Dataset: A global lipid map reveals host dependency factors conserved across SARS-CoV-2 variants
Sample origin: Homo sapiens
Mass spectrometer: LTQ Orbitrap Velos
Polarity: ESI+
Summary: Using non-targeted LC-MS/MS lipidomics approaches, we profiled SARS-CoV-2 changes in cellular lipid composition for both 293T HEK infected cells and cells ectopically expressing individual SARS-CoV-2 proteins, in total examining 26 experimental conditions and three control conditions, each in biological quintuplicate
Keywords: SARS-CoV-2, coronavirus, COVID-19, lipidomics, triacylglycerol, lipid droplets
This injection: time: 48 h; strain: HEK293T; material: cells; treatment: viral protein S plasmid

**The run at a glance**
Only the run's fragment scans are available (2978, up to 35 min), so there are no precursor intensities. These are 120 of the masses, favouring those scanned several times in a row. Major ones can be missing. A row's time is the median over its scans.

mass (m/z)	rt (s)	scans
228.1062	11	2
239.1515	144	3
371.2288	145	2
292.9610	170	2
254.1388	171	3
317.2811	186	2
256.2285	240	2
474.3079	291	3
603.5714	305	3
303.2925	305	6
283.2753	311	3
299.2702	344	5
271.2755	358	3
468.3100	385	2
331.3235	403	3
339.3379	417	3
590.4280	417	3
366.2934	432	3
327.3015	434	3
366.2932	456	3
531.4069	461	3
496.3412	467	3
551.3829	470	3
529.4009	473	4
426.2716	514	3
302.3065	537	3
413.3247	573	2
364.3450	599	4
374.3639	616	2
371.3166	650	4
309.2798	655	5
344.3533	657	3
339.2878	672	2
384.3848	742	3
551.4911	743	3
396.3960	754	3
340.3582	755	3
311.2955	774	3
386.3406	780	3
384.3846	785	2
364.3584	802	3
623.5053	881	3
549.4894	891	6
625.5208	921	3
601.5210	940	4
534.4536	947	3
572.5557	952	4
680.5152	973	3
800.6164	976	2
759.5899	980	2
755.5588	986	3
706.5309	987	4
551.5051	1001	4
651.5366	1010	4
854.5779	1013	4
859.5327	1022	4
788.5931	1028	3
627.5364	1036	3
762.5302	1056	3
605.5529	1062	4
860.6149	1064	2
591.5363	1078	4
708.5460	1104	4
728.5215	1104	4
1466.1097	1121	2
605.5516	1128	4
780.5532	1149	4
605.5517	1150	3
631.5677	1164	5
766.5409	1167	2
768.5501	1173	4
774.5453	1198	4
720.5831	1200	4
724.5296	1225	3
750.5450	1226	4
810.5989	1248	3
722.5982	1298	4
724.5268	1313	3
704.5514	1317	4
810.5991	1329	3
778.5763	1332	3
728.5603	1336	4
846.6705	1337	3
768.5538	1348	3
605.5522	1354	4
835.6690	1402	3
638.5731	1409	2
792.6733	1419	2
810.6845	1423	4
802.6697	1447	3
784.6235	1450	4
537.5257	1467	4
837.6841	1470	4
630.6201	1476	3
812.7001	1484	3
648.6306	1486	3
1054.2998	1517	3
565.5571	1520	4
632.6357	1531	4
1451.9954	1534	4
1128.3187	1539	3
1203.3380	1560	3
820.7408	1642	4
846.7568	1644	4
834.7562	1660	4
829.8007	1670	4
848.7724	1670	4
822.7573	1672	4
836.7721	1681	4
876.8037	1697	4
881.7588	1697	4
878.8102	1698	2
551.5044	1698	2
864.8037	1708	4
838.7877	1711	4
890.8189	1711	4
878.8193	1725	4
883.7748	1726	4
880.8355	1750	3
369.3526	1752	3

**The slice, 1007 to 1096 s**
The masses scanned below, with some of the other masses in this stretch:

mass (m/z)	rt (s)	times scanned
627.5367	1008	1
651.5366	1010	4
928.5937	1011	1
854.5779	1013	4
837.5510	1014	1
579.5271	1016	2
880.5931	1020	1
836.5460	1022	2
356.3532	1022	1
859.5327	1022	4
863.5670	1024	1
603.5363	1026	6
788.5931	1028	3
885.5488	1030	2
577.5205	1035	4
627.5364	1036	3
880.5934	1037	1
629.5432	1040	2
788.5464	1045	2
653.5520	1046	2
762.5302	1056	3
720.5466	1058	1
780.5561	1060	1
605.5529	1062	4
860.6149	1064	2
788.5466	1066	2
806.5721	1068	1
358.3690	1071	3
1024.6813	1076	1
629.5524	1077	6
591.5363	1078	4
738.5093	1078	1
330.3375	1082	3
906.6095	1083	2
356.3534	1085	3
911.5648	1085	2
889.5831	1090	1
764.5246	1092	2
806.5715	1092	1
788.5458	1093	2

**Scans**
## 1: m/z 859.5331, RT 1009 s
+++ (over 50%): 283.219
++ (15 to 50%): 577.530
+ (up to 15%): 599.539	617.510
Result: C43H81NaO13P+; most likely C43H81O13P as [M+Na]+. No structure assigned. This scan alone may not settle the call. Estimated probability 0.76.

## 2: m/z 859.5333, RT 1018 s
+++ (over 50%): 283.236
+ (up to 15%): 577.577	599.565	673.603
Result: Best ion formula, uncertain: C43H81NaO13P+. This scan alone may not settle the call. Some main peaks are unassigned, so the spectrum may be mixed.

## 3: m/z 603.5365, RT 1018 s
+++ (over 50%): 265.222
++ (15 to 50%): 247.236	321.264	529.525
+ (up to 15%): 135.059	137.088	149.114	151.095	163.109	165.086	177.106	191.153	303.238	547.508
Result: Best ion formula, uncertain: C39H71O4+. This scan alone may not settle the call. Some main peaks are unassigned, so the spectrum may be mixed.

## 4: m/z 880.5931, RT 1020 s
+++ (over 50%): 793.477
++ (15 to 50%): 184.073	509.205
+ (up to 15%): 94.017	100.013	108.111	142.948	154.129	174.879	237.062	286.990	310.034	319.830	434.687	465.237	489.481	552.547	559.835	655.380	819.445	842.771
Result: Best ion formula, uncertain: C45H87NO13P+. This scan alone may not settle the call.

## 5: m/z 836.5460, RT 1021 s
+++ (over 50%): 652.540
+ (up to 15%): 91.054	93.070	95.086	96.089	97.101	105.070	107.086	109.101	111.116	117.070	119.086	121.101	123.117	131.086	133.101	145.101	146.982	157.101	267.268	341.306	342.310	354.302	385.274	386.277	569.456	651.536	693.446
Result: Composition C46H79NO10P+; not identified further.

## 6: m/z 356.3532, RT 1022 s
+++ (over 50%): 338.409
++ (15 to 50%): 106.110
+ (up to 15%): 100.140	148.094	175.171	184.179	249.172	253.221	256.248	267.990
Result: Composition C22H46NO2+; not identified further. Some main peaks are unassigned, so the spectrum may be mixed.

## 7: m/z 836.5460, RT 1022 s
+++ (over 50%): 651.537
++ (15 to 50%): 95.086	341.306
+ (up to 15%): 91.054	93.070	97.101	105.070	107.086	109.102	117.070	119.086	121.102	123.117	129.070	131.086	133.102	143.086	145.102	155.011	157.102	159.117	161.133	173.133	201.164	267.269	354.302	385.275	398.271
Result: [M+H]+ of PS 40:6, C46H78NO10P (rule-based lipid annotation). Sum composition; the individual chains are not resolved.
Annotated peaks: m/z 91.054 C7H7+; m/z 93.070 C7H9+; m/z 95.086 C7H11+; m/z 97.101 C7H13+; m/z 105.070 C8H9+; m/z 107.086 C8H11+; m/z 109.102 C8H13+; m/z 117.070 C9H9+; m/z 119.086 C9H11+; m/z 121.102 C9H13+; m/z 123.117 C9H15+; m/z 131.086 C10H11+; m/z 133.102 C10H13+; m/z 145.102 C11H13+; m/z 159.117 C12H15+; m/z 267.269 C18H35O+; m/z 341.306 C21H41O3+; m/z 354.302 C21H40NO3+; m/z 385.275 C25H37O3+; m/z 398.271 C25H36NO3+

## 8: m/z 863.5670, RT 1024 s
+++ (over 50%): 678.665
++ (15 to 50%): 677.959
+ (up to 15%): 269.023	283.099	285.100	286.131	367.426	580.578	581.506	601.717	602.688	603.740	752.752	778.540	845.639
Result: Best ion formula, uncertain: C45H84O13P+. Another ion of the same compound would help confirm this. Some main peaks are unassigned, so the spectrum may be mixed.

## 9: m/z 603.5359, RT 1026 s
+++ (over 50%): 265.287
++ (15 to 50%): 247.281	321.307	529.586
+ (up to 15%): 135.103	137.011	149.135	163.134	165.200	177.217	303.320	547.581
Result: Best ion formula, uncertain: C39H71O4+. This scan alone may not settle the call.

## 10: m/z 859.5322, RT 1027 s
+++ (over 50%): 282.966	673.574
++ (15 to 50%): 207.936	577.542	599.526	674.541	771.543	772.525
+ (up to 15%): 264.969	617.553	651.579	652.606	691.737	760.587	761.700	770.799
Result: Best ion formula, uncertain: C43H81NaO13P+. Estimated probability 0.79. Likely class: Glycerophospholipids. This scan alone may not settle the call.
Annotated peaks: m/z 599.526 C36H71O6+; m/z 617.553 C40H73O4+; m/z 673.574 C41H78NaO5+; m/z 771.543 C39H80O12P+ loss of C4HNaO

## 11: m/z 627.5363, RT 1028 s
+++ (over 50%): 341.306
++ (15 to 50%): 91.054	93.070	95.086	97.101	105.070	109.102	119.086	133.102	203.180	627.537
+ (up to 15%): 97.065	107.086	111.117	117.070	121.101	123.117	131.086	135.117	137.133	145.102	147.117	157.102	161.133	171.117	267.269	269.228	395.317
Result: Best ion formula, uncertain: C41H71O4+.
Annotated peaks: m/z 91.054 C7H7+; m/z 93.070 C7H9+; m/z 95.086 C7H11+; m/z 97.065 C6H9O+; m/z 97.101 C7H13+; m/z 105.070 C8H9+; m/z 107.086 C8H11+; m/z 109.102 C8H13+; m/z 111.117 C8H15+; m/z 117.070 C9H9+; m/z 119.086 C9H11+; m/z 121.101 C9H13+; m/z 123.117 C9H15+; m/z 131.086 C10H11+; m/z 133.102 C10H13+; m/z 135.117 C10H15+; m/z 137.133 C10H17+; m/z 145.102 C11H13+; m/z 147.117 C11H15+; m/z 157.102 C12H13+; m/z 161.133 C12H17+; m/z 171.117 C13H15+; m/z 203.180 C15H23+; m/z 267.269 C18H35O+; m/z 269.228 C20H29+; m/z 341.306 C21H41O3+; m/z 395.317 C24H43O4+; m/z 627.537 C41H71O4+ (precursor)

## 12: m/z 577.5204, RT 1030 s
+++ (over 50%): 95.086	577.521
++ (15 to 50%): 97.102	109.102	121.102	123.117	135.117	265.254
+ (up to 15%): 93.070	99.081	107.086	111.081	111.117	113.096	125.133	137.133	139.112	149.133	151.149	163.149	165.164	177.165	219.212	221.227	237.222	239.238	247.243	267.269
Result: Composition C37H69O4+; not identified further. Estimated probability 1.00. Likely class: Glycerolipids.
Annotated peaks: m/z 93.070 C7H9+; m/z 95.086 C7H11+; m/z 97.102 C7H13+; m/z 107.086 C8H11+; m/z 109.102 C8H13+; m/z 111.117 C8H15+; m/z 121.102 C9H13+; m/z 123.117 C9H15+; m/z 125.133 C9H17+; m/z 135.117 C10H15+; m/z 137.133 C10H17+; m/z 149.133 C11H17+; m/z 151.149 C11H19+; m/z 163.149 C12H19+; m/z 165.164 C12H21+; m/z 219.212 C16H27+; m/z 221.227 C16H29+; m/z 237.222 C16H29O+; m/z 239.238 C16H31O+; m/z 247.243 C18H31+; m/z 265.254 C18H33O+; m/z 267.269 C18H35O+; m/z 577.521 C37H69O4+ (precursor)

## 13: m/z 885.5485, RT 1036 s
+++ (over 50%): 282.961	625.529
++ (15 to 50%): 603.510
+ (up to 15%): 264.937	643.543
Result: Best ion formula, uncertain: C45H83NaO13P+. This scan alone may not settle the call. Estimated probability 0.72.

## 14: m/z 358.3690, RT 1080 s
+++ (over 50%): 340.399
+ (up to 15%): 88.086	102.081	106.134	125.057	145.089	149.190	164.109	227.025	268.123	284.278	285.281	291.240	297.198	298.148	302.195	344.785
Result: Best ion formula, uncertain: C22H48NO2+.

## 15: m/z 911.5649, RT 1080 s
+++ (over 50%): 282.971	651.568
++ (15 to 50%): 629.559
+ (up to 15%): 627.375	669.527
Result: Best ion formula, uncertain: C47H85NaO13P+. Estimated probability 0.63.

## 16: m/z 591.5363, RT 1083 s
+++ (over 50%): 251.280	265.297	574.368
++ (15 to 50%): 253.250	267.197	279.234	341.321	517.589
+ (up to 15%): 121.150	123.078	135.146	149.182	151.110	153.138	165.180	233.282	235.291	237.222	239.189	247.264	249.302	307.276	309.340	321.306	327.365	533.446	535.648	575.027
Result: Best ion formula, uncertain: C38H71O4+. This scan alone may not settle the call. Some main peaks are unassigned, so the spectrum may be mixed.

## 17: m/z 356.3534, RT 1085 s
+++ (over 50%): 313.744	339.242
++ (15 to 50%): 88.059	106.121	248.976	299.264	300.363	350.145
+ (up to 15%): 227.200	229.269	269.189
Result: Composition C22H46NO2+; not identified further. Some main peaks are unassigned, so the spectrum may be mixed.

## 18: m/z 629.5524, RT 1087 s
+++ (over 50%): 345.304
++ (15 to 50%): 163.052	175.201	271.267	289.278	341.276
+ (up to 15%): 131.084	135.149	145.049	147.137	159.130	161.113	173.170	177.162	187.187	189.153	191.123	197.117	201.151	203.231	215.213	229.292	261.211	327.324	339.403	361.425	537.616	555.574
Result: Best ion formula, uncertain: C41H73O4+. This scan alone may not settle the call. Some main peaks are unassigned, so the spectrum may be mixed.

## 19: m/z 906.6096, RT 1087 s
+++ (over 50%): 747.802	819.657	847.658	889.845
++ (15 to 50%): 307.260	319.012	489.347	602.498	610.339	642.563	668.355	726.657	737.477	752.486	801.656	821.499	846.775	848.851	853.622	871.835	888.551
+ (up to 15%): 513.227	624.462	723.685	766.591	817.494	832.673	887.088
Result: Best ion formula, uncertain: C47H89NO13P+. This scan alone may not settle the call. Some main peaks are unassigned, so the spectrum may be mixed.

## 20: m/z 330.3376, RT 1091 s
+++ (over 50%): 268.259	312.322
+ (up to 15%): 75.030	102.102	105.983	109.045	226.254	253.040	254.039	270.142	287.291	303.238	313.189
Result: Best ion formula, uncertain: C20H44NO2+. Some main peaks are unassigned, so the spectrum may be mixed.

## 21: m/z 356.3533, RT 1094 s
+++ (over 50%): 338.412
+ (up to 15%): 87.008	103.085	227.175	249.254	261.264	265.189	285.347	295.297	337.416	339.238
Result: Best ion formula, uncertain: C22H46NO2+. Some main peaks are unassigned, so the spectrum may be mixed.

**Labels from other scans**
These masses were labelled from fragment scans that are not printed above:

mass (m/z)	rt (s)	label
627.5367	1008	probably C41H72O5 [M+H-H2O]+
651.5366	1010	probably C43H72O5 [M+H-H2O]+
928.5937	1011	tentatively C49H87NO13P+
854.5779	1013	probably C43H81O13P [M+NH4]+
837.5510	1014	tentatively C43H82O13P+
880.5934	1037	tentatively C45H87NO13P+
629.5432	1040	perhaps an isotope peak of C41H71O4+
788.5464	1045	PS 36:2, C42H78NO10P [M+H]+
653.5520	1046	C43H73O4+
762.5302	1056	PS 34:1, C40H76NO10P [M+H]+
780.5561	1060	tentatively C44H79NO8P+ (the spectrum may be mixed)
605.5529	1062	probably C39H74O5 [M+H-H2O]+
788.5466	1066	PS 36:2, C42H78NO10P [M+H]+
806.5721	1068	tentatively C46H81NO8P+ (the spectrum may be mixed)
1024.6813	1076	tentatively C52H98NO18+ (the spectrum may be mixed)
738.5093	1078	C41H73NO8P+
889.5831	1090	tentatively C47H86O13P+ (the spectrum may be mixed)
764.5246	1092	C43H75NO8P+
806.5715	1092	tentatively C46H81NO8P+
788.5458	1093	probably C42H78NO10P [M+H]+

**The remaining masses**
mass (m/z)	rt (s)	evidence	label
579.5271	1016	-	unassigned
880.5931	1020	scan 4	tentatively C45H87NO13P+
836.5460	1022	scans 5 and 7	PS 40:6, C46H78NO10P [M+H]+
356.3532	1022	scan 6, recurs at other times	probably C22H46NO2+ (the spectrum may be mixed) (perhaps background, or a peak's tail)
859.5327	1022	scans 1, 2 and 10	probably C43H81O13P [M+Na]+
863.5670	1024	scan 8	tentatively C45H84O13P+ (the spectrum may be mixed)
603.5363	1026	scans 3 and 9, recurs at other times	tentatively C39H71O4+ (the spectrum may be mixed) (perhaps background, or a peak's tail)
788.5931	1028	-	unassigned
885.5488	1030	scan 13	tentatively C45H83NaO13P+
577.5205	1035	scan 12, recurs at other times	C37H69O4+ (perhaps background, or a peak's tail)
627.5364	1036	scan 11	tentatively C41H71O4+
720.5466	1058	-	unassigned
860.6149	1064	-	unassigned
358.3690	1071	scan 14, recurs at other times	tentatively C22H48NO2+ (perhaps background, or a peak's tail)
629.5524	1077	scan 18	tentatively C41H73O4+ (the spectrum may be mixed)
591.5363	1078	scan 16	tentatively C38H71O4+ (the spectrum may be mixed)
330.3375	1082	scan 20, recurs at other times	tentatively C20H44NO2+ (the spectrum may be mixed) (perhaps background, or a peak's tail)
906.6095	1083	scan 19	tentatively C47H89NO13P+ (the spectrum may be mixed)
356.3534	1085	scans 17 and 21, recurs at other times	probably C22H46NO2+ (the spectrum may be mixed) (perhaps background, or a peak's tail)
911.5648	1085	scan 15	tentatively C47H85NaO13P+